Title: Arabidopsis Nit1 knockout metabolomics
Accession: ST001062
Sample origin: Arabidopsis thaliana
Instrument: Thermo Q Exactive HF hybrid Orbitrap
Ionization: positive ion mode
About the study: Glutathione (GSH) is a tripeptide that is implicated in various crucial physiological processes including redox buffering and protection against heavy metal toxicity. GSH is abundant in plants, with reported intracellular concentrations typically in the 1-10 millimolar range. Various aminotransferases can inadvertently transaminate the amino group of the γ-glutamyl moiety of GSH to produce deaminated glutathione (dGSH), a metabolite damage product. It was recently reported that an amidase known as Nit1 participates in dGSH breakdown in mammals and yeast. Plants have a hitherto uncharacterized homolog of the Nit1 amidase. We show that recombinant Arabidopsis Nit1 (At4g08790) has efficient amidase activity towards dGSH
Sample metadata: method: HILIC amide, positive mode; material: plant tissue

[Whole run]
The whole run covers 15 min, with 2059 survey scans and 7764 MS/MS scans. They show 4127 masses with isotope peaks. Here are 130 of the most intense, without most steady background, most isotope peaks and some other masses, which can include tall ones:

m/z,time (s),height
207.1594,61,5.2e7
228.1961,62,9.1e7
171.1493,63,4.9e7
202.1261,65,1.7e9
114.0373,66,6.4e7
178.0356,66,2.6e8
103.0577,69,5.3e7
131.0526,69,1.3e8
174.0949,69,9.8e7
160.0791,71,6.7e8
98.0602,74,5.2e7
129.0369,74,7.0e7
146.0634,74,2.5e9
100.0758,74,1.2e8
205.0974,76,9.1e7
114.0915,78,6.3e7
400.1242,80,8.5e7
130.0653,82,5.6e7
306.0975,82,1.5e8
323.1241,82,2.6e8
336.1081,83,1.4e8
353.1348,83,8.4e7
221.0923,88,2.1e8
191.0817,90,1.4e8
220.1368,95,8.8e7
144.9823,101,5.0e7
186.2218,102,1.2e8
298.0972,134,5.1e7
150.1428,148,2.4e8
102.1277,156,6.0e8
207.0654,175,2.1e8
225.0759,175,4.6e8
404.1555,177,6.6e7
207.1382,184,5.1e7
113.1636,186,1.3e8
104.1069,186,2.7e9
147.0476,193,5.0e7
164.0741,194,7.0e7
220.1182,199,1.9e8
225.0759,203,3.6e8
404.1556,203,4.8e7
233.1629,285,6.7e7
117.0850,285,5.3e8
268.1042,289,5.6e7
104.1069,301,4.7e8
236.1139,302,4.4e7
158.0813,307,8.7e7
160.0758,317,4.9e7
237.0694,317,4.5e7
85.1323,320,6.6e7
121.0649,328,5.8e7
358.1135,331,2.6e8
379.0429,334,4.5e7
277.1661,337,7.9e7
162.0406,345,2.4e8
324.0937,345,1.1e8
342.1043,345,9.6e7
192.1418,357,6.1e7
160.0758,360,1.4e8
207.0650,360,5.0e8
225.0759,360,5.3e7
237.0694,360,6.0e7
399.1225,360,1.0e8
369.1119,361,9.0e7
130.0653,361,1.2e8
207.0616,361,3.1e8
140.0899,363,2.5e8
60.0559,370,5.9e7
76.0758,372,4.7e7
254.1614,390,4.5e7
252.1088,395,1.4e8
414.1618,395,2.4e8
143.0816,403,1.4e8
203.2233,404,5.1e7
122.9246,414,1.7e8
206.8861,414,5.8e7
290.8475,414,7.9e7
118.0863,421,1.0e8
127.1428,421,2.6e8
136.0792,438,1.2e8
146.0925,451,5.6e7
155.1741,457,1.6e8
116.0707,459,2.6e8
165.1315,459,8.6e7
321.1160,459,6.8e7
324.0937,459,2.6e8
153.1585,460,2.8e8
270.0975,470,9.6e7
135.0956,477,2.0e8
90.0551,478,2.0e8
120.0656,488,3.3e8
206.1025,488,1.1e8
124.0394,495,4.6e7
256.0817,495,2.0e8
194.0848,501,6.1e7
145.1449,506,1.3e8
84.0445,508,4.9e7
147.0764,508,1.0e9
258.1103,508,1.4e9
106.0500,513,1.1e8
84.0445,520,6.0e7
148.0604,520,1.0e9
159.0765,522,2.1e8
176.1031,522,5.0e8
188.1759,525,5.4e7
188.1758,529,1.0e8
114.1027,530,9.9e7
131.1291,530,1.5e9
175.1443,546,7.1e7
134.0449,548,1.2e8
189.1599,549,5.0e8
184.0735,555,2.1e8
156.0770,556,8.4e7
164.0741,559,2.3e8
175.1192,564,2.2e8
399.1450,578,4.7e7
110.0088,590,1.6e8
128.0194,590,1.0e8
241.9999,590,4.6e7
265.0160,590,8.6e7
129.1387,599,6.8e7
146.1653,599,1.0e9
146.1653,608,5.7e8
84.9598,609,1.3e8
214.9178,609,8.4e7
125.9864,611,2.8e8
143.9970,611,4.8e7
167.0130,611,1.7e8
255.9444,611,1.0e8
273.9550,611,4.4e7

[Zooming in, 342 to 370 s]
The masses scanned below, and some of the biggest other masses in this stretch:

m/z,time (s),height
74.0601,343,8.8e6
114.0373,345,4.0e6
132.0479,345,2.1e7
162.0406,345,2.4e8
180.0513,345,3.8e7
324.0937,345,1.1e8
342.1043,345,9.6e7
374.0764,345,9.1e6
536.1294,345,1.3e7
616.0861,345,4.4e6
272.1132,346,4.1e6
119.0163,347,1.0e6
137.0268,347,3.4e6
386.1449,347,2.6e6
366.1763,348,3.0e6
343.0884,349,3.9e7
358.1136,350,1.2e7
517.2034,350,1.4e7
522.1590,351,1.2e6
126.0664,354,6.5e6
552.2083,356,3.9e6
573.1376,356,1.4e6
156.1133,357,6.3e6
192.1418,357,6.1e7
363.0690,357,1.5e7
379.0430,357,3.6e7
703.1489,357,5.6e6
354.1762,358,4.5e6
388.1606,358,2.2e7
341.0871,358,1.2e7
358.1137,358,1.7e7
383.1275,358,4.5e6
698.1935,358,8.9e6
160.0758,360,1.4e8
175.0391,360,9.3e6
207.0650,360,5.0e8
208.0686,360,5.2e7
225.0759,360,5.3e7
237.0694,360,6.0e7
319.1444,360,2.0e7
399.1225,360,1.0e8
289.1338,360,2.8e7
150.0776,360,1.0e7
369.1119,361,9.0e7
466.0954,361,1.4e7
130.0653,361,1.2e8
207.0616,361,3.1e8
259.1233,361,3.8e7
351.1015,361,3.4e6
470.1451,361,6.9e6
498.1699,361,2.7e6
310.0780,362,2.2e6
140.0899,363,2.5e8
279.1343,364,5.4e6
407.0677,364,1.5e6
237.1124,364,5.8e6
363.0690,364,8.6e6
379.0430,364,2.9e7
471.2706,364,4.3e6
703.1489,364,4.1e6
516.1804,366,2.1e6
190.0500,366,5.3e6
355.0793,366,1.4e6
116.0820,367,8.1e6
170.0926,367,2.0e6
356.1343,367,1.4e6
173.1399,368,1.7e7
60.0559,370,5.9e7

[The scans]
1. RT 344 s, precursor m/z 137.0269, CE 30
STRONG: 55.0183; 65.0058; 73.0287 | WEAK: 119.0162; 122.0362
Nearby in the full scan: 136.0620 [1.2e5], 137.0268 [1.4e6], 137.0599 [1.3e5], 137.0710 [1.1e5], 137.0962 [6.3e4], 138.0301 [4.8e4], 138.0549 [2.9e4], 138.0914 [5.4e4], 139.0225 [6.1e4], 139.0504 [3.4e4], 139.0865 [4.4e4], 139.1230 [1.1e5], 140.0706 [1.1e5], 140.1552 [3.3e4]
[M+H]+ of C4H8O3S, probably 3-methylsulfinylpropanoic acid, C[S+]([O-])CCC(=O)O. Estimated probability 0.72.
Candidates for C4H8O3S [M+H]+, with the chance of each: 3-methylsulfinylpropanoic acid, C[S+]([O-])CCC(=O)O, p=0.72 | none of these, p=0.28
Peak assignments: m/z 55.0183 C3H3O+ | m/z 65.0058 CH5OS+ (loss of C3H4O2) | m/z 73.0287 C3H5O2+ (loss of CH4OS) | m/z 119.0162 C4H7O2S+ (loss of H2O)

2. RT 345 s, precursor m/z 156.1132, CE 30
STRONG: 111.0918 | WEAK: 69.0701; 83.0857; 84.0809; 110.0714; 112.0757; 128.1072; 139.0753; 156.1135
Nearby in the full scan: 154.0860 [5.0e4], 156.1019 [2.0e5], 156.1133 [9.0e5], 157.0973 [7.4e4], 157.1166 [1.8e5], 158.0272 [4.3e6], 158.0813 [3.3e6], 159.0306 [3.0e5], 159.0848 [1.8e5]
C7H14N3O+; most likely C7H13N3O as [M+H]+. No structure assigned. Estimated probability 0.72. Class: Carboxylic acids and derivatives.
Peak assignments: m/z 83.0857 C6H11+ (loss of CH3N3O) | m/z 84.0809 C5H10N+ (loss of C2H4N2O) | m/z 111.0918 C6H11N2+ (loss of CH3NO) | m/z 112.0757 C6H10NO+ (loss of CH4N2) | m/z 156.1135 C7H14N3O+ precursor

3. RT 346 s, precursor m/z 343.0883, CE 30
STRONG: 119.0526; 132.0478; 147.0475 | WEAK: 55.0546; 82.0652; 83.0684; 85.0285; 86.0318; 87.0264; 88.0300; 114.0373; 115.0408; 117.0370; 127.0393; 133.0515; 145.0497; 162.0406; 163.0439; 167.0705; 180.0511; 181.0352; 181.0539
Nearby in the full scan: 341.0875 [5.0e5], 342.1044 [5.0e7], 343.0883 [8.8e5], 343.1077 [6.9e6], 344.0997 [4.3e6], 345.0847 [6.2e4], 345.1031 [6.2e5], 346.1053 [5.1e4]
Small ions: 85.0285 C4H5O2+, 82.0652 C5H8N+. The spectrum may be mixed.

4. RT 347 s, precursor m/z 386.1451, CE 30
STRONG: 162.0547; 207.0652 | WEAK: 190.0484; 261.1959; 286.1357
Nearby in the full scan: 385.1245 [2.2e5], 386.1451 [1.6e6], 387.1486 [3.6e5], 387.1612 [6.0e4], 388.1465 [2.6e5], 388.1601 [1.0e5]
The ion is C17H24NO9+. Estimated probability 0.95.
Peak assignments: m/z 162.0547 C9H8NO2+ | m/z 207.0652 C11H11O4+ (loss of C6H13NO5)

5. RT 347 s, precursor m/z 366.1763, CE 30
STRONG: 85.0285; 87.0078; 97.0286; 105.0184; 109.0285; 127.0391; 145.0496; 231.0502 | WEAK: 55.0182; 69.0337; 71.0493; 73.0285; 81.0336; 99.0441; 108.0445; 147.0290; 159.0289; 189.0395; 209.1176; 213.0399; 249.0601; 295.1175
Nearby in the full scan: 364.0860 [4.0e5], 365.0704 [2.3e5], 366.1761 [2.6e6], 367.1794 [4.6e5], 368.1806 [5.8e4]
C15H28NO9+; most likely C15H24O9 as [M+NH4]+. No structure assigned. Estimated probability 1.00.
Candidates for C15H24O9 [M+NH4]+, with the chance of each: CCC=CCCOC1OC(COC(=O)CC(=O)O)C(O)C(O)C1O, p=0.43 | none of these, p=0.57
Peak assignments: m/z 69.0337 C4H5O+ | m/z 73.0285 C3H5O2+ | m/z 81.0336 C5H5O+ | m/z 85.0285 C4H5O2+ | m/z 87.0078 C3H3O3+ | m/z 97.0286 C5H5O2+ | m/z 99.0441 C5H7O2+ | m/z 105.0184 C3H5O4+ | m/z 109.0285 C6H5O2+ | m/z 127.0391 C6H7O3+ | m/z 145.0496 C6H9O4+ | m/z 147.0290 C5H7O5+ | m/z 159.0289 C6H7O5+ | m/z 189.0395 C7H9O6+ (loss of C8H19NO3) | m/z 209.1176 C12H17O3+ | m/z 249.0601 C9H13O8+ (loss of C6H15NO) | m/z 295.1175 C15H19O6+

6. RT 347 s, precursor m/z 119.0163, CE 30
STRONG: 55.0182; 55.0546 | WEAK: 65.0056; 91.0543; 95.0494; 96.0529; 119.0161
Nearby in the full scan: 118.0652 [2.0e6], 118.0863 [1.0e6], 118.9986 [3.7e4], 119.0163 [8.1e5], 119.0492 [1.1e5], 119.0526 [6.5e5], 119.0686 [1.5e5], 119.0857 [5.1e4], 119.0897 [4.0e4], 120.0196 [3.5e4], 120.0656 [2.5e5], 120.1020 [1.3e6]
Appears at about the same time as scan 1, which has this ion among its fragments, so it may be a piece formed before the scan. Going by this scan only: The ion is C4H7O2S+. Estimated probability 0.99.
Candidates, with the chance of each: 3-methylsulfinylpropanoic acid, C[S+]([O-])CCC(=O)O as [M+H-H2O]+, p=0.22 | methylsulfanyl prop-2-enoate, C=CC(=O)OSC as [M+H]+, p=0.06 | none of these, p=0.72
Peak assignments: m/z 55.0182 C3H3O+ (loss of CH4OS) | m/z 55.0546 C4H7+ (loss of O2S) | m/z 65.0056 CH5OS+ (loss of C3H2O) | m/z 119.0161 C4H7O2S+ precursor

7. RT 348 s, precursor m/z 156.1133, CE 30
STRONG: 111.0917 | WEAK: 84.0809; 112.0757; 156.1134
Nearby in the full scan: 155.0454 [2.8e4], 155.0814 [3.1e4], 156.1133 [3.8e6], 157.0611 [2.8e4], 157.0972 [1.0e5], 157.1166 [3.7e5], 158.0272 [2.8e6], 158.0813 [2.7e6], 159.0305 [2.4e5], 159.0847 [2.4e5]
The ion is C7H14N3O+. Estimated probability 0.98.
Peak assignments: m/z 84.0809 C5H10N+ (loss of C2H4N2O) | m/z 111.0917 C6H11N2+ (loss of CH3NO) | m/z 112.0757 C6H10NO+ (loss of CH4N2) | m/z 156.1134 C7H14N3O+ precursor

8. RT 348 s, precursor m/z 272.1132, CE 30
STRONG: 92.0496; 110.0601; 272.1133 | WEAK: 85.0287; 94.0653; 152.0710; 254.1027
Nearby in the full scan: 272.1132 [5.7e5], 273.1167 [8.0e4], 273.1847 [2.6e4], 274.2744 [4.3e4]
C12H18NO6+; most likely C12H17NO6 as [M+H]+. No structure assigned. Estimated probability 0.98.
Peak assignments: m/z 85.0287 C4H5O2+ (loss of C8H13NO4) | m/z 92.0496 C6H6N+ (loss of C6H12O6) | m/z 94.0653 C6H8N+ (loss of C6H10O6) | m/z 110.0601 C6H8NO+ (loss of C6H10O5) | m/z 152.0710 C8H10NO2+ (loss of C4H8O4) | m/z 254.1027 C12H16NO5+ (loss of H2O) | m/z 272.1133 C12H18NO6+ precursor

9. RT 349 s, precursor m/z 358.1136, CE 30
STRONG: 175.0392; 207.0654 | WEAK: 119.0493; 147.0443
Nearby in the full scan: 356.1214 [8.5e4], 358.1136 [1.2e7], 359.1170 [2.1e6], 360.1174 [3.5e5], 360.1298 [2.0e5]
Tentatively Sinapoyl malate, COc1cc(C=CC(=O)OC(CC(=O)O)C(=O)O)cc(OC)c1O (C15H16O9, [M+NH4]+). Estimated probability 0.55. Class: Cinnamic acids and derivatives.
Candidates for C15H16O9 [M+NH4]+, with the chance of each: Sinapoyl malate, COc1cc(C=CC(=O)OC(CC(=O)O)C(=O)O)cc(OC)c1O, p=0.55 | none of these, p=0.45
Peak assignments: m/z 119.0493 C8H7O+ | m/z 147.0443 C9H7O2+ | m/z 175.0392 C10H7O3+ (loss of C5H13NO6) | m/z 207.0654 C11H11O4+ (loss of C4H9NO5)

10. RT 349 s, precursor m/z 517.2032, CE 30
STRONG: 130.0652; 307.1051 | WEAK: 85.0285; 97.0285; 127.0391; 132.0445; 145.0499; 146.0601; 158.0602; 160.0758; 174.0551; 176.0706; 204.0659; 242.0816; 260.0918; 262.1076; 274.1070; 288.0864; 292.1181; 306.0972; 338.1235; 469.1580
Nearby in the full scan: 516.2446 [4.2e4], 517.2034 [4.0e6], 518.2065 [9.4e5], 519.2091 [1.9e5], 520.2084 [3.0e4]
[M+NH4]+ of C22H29NO12; a weak lead is O=C(O)Cc1cn(C2OC(CO)C(O)C(O)C2OC2OC(CO)C(O)C(O)C2O)c2ccccc12 or something close to it. Estimated probability 0.68.
Peak assignments: m/z 85.0285 C4H5O2+ | m/z 130.0652 C9H8N+ | m/z 146.0601 C9H8NO+ | m/z 160.0758 C10H10NO+ | m/z 174.0551 C10H8NO2+ | m/z 292.1181 C15H18NO5+ | m/z 306.0972 C15H16NO6+ | m/z 307.1051 C15H17NO6+• | m/z 338.1235 C16H20NO7+ (loss of C6H13NO5)

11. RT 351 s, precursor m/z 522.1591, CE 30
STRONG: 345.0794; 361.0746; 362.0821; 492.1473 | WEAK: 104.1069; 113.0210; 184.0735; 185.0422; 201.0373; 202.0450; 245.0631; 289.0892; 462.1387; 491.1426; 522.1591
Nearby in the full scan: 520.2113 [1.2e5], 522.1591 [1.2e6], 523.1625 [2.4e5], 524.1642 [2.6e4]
Appears at about the same time as scan 10, and the two masses fit one molecule, C22H29NO12, as [M+NH4]+ there and [M+Na]+ here. That would make the ion C22H29NNaO12+.
Candidates for C22H29NO12 [M+Na]+, with the chance of each: COn1cc(CC2(O)C(=O)OC(C(CO)OC3OC(CO)C(O)C(O)C3O)C2O)c2ccccc21, p=0.44 | COn1cc(CC2(O)C(=O)OC(C(O)COC3OC(CO)C(O)C(O)C3O)C2O)c2ccccc21 (in silico), p=0.04 | none of these, p=0.52
Peak assignments: m/z 185.0422 C6H10NaO5+ | m/z 201.0373 C6H10NaO6+ | m/z 289.0892 C10H18NaO8+ | m/z 345.0794 C12H18NaO10+ (loss of C10H11NO2) | m/z 361.0746 C12H18NaO11+ (loss of C10H11NO) | m/z 492.1473 C21H27NNaO11+ (loss of CH2O) | m/z 522.1591 C22H29NNaO12+ precursor

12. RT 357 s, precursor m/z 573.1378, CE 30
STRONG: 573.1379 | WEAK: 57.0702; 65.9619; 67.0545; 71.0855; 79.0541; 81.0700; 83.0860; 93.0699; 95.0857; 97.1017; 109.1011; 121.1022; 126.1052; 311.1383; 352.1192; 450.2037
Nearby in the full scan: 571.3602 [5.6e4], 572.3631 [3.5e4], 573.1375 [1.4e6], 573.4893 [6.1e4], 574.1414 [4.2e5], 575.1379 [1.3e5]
C26H30KO12+; most likely C26H30O12 as [M+K]+. No structure assigned. This ion alone may not settle the call. Estimated probability 0.92.
Peak assignments: m/z 57.0702 C4H9+ | m/z 67.0545 C5H7+ | m/z 71.0855 C5H11+ | m/z 79.0541 C6H7+ | m/z 81.0700 C6H9+ | m/z 83.0860 C6H11+ | m/z 93.0699 C7H9+ | m/z 95.0857 C7H11+ | m/z 97.1017 C7H13+ | m/z 109.1011 C8H13+ | m/z 121.1022 C9H13+ | m/z 573.1379 C26H30KO12+ precursor

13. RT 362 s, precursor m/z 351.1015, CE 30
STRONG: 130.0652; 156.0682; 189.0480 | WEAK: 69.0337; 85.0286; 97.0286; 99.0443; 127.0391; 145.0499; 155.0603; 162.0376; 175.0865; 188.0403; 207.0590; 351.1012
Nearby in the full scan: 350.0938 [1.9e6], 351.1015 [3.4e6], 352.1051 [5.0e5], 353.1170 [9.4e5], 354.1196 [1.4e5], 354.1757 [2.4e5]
C16H19N2O5S+; most likely C16H18N2O5S as [M+H]+. No structure assigned. This scan alone may not settle the call. Estimated probability 0.70.
Peak assignments: m/z 69.0337 C4H5O+ | m/z 85.0286 C4H5O2+ | m/z 97.0286 C5H5O2+ | m/z 130.0652 C9H8N+ | m/z 155.0603 C10H7N2+ (loss of C6H12O5S) | m/z 156.0682 C10H8N2+• | m/z 162.0376 C9H8NS+ (loss of C7H11NO5) | m/z 188.0403 C10H8N2S+• | m/z 189.0480 C10H9N2S+ (loss of C6H10O5) | m/z 207.0590 C10H11N2OS+ (loss of C6H8O4) | m/z 351.1012 C16H19N2O5S+ precursor

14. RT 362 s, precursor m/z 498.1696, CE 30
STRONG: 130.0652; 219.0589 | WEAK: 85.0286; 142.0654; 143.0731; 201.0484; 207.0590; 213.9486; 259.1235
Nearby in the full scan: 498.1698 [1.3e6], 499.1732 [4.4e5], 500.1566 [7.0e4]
Best ion formula, uncertain: C25H28N3O6S+. Estimated probability 0.77.
Peak assignments: m/z 130.0652 C9H8N+ | m/z 142.0654 C10H8N+ | m/z 143.0731 C10H9N+• | m/z 201.0484 C11H9N2S+ | m/z 207.0590 C10H11N2OS+ | m/z 219.0589 C11H11N2OS+

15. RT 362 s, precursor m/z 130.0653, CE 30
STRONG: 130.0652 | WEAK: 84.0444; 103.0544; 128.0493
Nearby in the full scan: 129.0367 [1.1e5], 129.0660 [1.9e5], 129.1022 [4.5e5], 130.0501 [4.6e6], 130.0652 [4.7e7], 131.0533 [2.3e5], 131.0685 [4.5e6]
The ion is C9H8N+.

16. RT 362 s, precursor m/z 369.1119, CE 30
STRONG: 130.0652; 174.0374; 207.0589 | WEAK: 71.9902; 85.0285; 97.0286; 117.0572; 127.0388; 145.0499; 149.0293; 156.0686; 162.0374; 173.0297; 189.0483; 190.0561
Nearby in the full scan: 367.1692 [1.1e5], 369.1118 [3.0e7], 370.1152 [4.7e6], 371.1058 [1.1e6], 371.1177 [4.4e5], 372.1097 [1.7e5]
[M+H]+ of C16H20N2O6S, probably 3-Indolylmethyldesulfoglucosinolate, OCC1OC(SC(Cc2c[nH]c3ccccc23)=NO)C(O)C(O)C1O. Estimated probability 0.78.
Candidates for C16H20N2O6S [M+H]+, with the chance of each: 3-Indolylmethyldesulfoglucosinolate, OCC1OC(SC(Cc2c[nH]c3ccccc23)=NO)C(O)C(O)C1O, p=0.78 | none of these, p=0.22
Peak assignments: m/z 85.0285 C4H5O2+ | m/z 130.0652 C9H8N+ indolylmethyl (quinolinium) | m/z 162.0374 C9H8NS+ | m/z 174.0374 C10H8NS+ (loss of C6H13NO6) | m/z 189.0483 C10H9N2S+ (loss of C6H12O6) | m/z 190.0561 C10H10N2S+• | m/z 207.0589 C10H11N2OS+ (loss of C6H10O5)

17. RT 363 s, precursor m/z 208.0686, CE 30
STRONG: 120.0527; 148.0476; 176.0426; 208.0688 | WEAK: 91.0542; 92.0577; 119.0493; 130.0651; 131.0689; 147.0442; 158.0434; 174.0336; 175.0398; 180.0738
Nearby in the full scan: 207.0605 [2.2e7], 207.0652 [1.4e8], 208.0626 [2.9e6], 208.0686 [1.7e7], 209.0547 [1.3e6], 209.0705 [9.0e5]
The ion is C11H11O4+. The selected precursor is its M+1 isotope peak.

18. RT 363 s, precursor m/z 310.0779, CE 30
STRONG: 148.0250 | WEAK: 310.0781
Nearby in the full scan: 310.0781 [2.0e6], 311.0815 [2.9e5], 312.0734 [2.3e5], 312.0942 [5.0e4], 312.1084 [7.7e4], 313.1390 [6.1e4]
Best ion formula, uncertain: C11H20NO5S2+. Estimated probability 0.51.
Candidates for C11H19NO5S2 [M+H]+, with the chance of each: CSC=CCC(=N)SC1OC(CO)C(O)C(O)C1O (in silico), p=0.12 | none of these, p=0.88
Peak assignments: m/z 148.0250 C5H10NS2+ (loss of C6H10O5) | m/z 310.0781 C11H20NO5S2+ precursor

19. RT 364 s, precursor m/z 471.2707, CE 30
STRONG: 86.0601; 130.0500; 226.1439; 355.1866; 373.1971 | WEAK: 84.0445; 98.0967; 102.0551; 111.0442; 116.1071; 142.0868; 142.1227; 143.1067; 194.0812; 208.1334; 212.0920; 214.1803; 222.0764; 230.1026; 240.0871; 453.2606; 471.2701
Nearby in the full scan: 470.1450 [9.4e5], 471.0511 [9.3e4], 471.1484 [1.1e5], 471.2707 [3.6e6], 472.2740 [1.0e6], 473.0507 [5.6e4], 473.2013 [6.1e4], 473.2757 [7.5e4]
C23H39N2O8+; most likely C23H38N2O8 as [M+H]+. No structure assigned. Estimated probability 0.80.
Peak assignments: m/z 84.0445 C4H6NO+ | m/z 86.0601 C4H8NO+ | m/z 98.0967 C6H12N+ | m/z 102.0551 C4H8NO2+ | m/z 111.0442 C6H7O2+ | m/z 116.1071 C6H14NO+ | m/z 130.0500 C5H8NO3+ | m/z 142.0868 C7H12NO2+ | m/z 142.1227 C8H16NO+ | m/z 143.1067 C8H15O2+ | m/z 194.0812 C10H12NO3+ | m/z 208.1334 C12H18NO2+ | m/z 212.0920 C10H14NO4+ | m/z 214.1803 C12H24NO2+ | m/z 222.0764 C11H12NO4+ | m/z 226.1439 C12H20NO3+ | m/z 230.1026 C10H16NO5+ | m/z 240.0871 C11H14NO5+ | m/z 355.1866 C17H27N2O6+ (loss of C6H12O2) | m/z 373.1971 C17H29N2O7+ (loss of C6H10O) | m/z 453.2606 C23H37N2O7+ (loss of H2O) | m/z 471.2701 C23H39N2O8+ precursor

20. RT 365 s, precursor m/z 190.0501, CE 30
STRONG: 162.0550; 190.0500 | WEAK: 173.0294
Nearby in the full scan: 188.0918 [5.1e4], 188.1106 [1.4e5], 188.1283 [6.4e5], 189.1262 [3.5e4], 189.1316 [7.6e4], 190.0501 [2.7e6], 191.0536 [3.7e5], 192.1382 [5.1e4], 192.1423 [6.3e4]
Tentatively Kynurenic acid, O=C(O)c1cc(=O)c2ccccc2[nH]1 (C10H7NO3, [M+H]+). Estimated probability 0.52.
Candidates for C10H7NO3 [M+H]+, with the chance of each: Kynurenic acid, O=C(O)c1cc(=O)c2ccccc2[nH]1, p=0.52 | 8-hydroxy-2-quinolinecarboxylic acid, O=C(O)c1ccc2cccc(O)c2n1, p=0.10 | none of these, p=0.38
Peak assignments: m/z 162.0550 C9H8NO2+ (loss of CO) | m/z 190.0500 C10H8NO3+ precursor

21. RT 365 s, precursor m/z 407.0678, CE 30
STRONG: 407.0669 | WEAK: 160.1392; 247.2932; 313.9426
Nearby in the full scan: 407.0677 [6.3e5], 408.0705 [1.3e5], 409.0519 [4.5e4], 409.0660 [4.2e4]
The ion is C16H20KN2O6S+. This ion alone may not settle the call.

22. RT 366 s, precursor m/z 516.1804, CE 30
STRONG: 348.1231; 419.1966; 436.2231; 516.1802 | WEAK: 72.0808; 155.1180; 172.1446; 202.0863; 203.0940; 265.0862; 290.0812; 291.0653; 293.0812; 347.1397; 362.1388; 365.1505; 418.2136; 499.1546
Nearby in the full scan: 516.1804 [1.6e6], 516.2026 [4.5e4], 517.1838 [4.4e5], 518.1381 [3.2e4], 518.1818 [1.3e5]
[M+H]+ of C25H29N3O7S; a weak lead is cadabicine sulfate, O=C1C=Cc2ccc(OS(=O)(=O)O)c(c2)Oc2ccc(cc2)C=CC(=O)NCCCNCCCCN1 or something close to it. Estimated probability 0.52. Class: Macrolactams.
Candidates for C25H29N3O7S [M+H]+, with the chance of each: cadabicine sulfate, O=C1C=Cc2ccc(OS(=O)(=O)O)c(c2)Oc2ccc(cc2)C=CC(=O)NCCCNCCCCN1, p=0.33 | O=C1C=Cc2ccc(cc2)Oc2cc(ccc2OS(=O)(=O)O)C=CC(=O)NCCCNCCCCN1 (in silico), p=0.05 | none of these, p=0.62
Peak assignments: m/z 172.1446 C8H18N3O+ | m/z 347.1397 C21H19N2O3+ (loss of C4H11NO4S) | m/z 418.2136 C25H28N3O3+ (loss of H2O4S) | m/z 419.1966 C25H27N2O4+ (loss of H3NO3S) | m/z 436.2231 C25H30N3O4+ (loss of SO3) | m/z 516.1802 C25H30N3O7S+ precursor

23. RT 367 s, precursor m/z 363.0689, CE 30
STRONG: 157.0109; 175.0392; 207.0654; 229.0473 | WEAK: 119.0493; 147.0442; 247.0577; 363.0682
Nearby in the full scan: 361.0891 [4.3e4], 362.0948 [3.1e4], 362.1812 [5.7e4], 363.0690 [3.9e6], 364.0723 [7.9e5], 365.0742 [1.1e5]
[M+Na]+ of C15H16O9, probably Sinapoyl malate, COc1cc(C=CC(=O)OC(CC(=O)O)C(=O)O)cc(OC)c1O. Estimated probability 0.83.
Candidates for C15H16O9 [M+Na]+, with the chance of each: Sinapoyl malate, COc1cc(C=CC(=O)OC(CC(=O)O)C(=O)O)cc(OC)c1O, p=0.83 | none of these, p=0.17
Peak assignments: m/z 119.0493 C8H7O+ | m/z 147.0442 C9H7O2+ coumaroyl acylium | m/z 157.0109 C4H6NaO5+ | m/z 175.0392 C10H7O3+ (loss of C5H9NaO6) | m/z 207.0654 C11H11O4+ (loss of C4H5NaO5) | m/z 229.0473 C11H10NaO4+ (loss of C4H6O5) | m/z 363.0682 C15H16NaO9+ precursor

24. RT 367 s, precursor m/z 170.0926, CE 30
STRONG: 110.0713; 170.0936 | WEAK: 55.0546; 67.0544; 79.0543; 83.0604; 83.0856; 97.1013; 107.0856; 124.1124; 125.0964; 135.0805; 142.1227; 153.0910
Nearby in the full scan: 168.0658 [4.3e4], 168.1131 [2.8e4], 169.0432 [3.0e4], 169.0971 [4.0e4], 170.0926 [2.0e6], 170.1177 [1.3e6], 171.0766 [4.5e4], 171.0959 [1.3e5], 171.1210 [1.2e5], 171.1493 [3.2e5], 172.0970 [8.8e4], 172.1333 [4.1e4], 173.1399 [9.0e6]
[M+H]+ of C7H11N3O2, probably Histidine methyl ester, COC(=O)C(N)Cc1c[nH]cn1. Estimated probability 0.78.
Candidates for C7H11N3O2 [M+H]+, with the chance of each: Histidine methyl ester, COC(=O)C(N)Cc1c[nH]cn1, p=0.78 | none of these, p=0.22
Peak assignments: m/z 83.0856 C6H11+ (loss of CHN3O2) | m/z 110.0713 C5H8N3+ histidine immonium | m/z 170.0936 C7H12N3O2+ precursor

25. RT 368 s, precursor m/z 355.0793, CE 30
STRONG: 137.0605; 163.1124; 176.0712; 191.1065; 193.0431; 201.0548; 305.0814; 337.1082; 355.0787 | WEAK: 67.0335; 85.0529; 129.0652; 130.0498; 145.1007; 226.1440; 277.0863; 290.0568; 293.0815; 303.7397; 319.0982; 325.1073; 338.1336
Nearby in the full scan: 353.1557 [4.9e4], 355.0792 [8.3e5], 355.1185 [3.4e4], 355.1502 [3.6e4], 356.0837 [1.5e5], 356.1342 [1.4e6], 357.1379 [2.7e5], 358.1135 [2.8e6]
The ion is C14H20KO8+. This ion alone may not settle the call.

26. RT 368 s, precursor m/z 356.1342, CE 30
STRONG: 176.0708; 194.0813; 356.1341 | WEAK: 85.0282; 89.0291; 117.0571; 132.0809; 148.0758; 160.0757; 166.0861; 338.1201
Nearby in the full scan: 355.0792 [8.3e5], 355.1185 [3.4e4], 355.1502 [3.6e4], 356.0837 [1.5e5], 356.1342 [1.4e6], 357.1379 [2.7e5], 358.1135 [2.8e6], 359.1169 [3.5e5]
Best ion formula, uncertain: C16H22NO8+. Estimated probability 0.77.
Peak assignments: m/z 85.0282 C4H5O2+ | m/z 132.0809 C9H10N+ | m/z 148.0758 C9H10NO+ | m/z 160.0757 C10H10NO+ (loss of C6H12O7) | m/z 176.0708 C10H10NO2+ (loss of C6H12O6) | m/z 194.0813 C10H12NO3+ (loss of C6H10O5) | m/z 356.1341 C16H22NO8+ precursor

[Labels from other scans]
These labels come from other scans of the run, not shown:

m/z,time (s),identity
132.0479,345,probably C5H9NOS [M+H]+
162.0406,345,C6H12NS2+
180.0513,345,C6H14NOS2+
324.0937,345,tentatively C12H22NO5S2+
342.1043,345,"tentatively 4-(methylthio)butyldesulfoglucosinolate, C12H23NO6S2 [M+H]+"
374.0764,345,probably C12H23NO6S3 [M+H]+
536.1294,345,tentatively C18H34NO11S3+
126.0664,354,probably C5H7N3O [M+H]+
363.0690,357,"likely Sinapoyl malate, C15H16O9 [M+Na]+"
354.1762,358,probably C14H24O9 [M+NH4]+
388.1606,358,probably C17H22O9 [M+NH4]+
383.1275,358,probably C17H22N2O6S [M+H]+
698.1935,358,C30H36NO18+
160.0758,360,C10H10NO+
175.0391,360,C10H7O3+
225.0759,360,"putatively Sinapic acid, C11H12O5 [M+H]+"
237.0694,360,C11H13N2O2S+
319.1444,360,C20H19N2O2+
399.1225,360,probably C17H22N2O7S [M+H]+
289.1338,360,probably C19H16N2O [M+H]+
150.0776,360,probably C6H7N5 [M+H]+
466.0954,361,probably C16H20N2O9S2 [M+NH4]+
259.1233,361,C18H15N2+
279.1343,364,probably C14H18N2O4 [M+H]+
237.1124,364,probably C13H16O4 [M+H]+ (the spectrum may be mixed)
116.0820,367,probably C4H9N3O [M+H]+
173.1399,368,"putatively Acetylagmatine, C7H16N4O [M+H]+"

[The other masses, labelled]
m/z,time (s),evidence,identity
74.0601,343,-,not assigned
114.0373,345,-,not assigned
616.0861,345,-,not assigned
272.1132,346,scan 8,probably C12H17NO6 [M+H]+
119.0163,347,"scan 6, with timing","C4H7O2S+, probably an in-source fragment of the molecule that gives 137.0268 (likely 3-methylsulfinylpropanoic acid)"
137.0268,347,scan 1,"likely 3-methylsulfinylpropanoic acid, C4H8O3S [M+H]+"
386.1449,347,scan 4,C17H24NO9+
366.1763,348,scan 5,probably C15H24O9 [M+NH4]+
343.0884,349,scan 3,not assigned
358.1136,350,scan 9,"tentatively Sinapoyl malate, C15H16O9 [M+NH4]+"
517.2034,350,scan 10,"tentatively O=C(O)Cc1cn(C2OC(CO)C(O)C(O)C2OC2OC(CO)C(O)C(O)C2O)c2ccccc12 or an isomer, C22H29NO12 [M+NH4]+"
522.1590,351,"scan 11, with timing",probably [M+Na]+ of the molecule that gives 517.2034 (C22H29NO12)
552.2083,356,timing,probably [M+NH4]+ of the molecule that gives 573.1376 (C26H30O12)
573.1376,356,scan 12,probably C26H30O12 [M+K]+
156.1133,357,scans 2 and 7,probably C7H13N3O [M+H]+
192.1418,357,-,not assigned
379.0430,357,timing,probably [M+K]+ of the molecule that gives 363.0690 (likely Sinapoyl malate)
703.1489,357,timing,probably [2M+Na]+ of the molecule that gives 363.0690 (likely Sinapoyl malate)
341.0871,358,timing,probably [M+H]+ of the molecule that gives 363.0690 (likely Sinapoyl malate)
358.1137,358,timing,probably [M+NH4]+ of the molecule that gives 363.0690 (likely Sinapoyl malate)
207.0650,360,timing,probably [M+H-H2O]+ of the molecule that gives 225.0759 (putatively Sinapic acid)
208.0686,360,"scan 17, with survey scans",probably an isotope peak of 207.0650
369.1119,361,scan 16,"likely 3-Indolylmethyldesulfoglucosinolate, C16H20N2O6S [M+H]+"
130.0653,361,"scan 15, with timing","C9H8N+, probably an in-source fragment of the molecule that gives 369.1119 (likely 3-Indolylmethyldesulfoglucosinolate)"
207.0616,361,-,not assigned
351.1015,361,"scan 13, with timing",probably [M+H-H2O]+ of the molecule that gives 369.1119 (likely 3-Indolylmethyldesulfoglucosinolate)
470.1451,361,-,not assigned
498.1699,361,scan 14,tentatively C25H28N3O6S+
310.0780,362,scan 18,tentatively C11H20NO5S2+
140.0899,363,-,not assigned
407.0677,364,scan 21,probably C16H20KN2O6S+
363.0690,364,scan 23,"likely Sinapoyl malate, C15H16O9 [M+Na]+"
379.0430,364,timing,probably [M+K]+ of the molecule that gives 363.0690 (likely Sinapoyl malate)
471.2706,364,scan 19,probably C23H38N2O8 [M+H]+
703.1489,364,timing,probably [2M+Na]+ of the molecule that gives 363.0690 (likely Sinapoyl malate)
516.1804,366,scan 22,"tentatively cadabicine sulfate or an isomer, C25H29N3O7S [M+H]+"
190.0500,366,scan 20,"tentatively Kynurenic acid, C10H7NO3 [M+H]+"
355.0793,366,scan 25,probably C14H20KO8+
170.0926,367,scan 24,"likely Histidine methyl ester, C7H11N3O2 [M+H]+"
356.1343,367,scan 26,tentatively C16H22NO8+
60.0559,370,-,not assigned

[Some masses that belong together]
- At 347 s, 2 masses probably come from one molecule, likely 3-methylsulfinylpropanoic acid (C4H8O3S): 137.0268 [M+H]+ and 119.0163 fragment.
- At 350 s, 2 masses probably come from one molecule, tentatively O=C(O)Cc1cn(C2OC(CO)C(O)C(O)C2OC2OC(CO)C(O)C(O)C2O)c2ccccc12 or an isomer (C22H29NO12): 517.2034 [M+NH4]+ and 522.1590 [M+Na]+.
- At 356 s, 2 masses probably come from one molecule, C26H30O12: 573.1376 [M+K]+ and 552.2083 [M+NH4]+.
- At 357 s, 5 masses probably come from one molecule, likely Sinapoyl malate (C15H16O9): 363.0690 [M+Na]+, 341.0871 [M+H]+, 358.1137 [M+NH4]+, 379.0430 [M+K]+ and 703.1489 [2M+Na]+.
- At 360 s, 2 masses probably come from one molecule, putatively Sinapic acid (C11H12O5): 225.0759 [M+H]+ and 207.0650 [M+H-H2O]+.
- At 361 s, 3 masses probably come from one molecule, likely 3-Indolylmethyldesulfoglucosinolate (C16H20N2O6S): 369.1119 [M+H]+, 351.1015 [M+H-H2O]+ and 130.0653 fragment.
- At 364 s, 3 masses probably come from one molecule, likely Sinapoyl malate (C15H16O9): 363.0690 [M+Na]+, 379.0430 [M+K]+ and 703.1489 [2M+Na]+.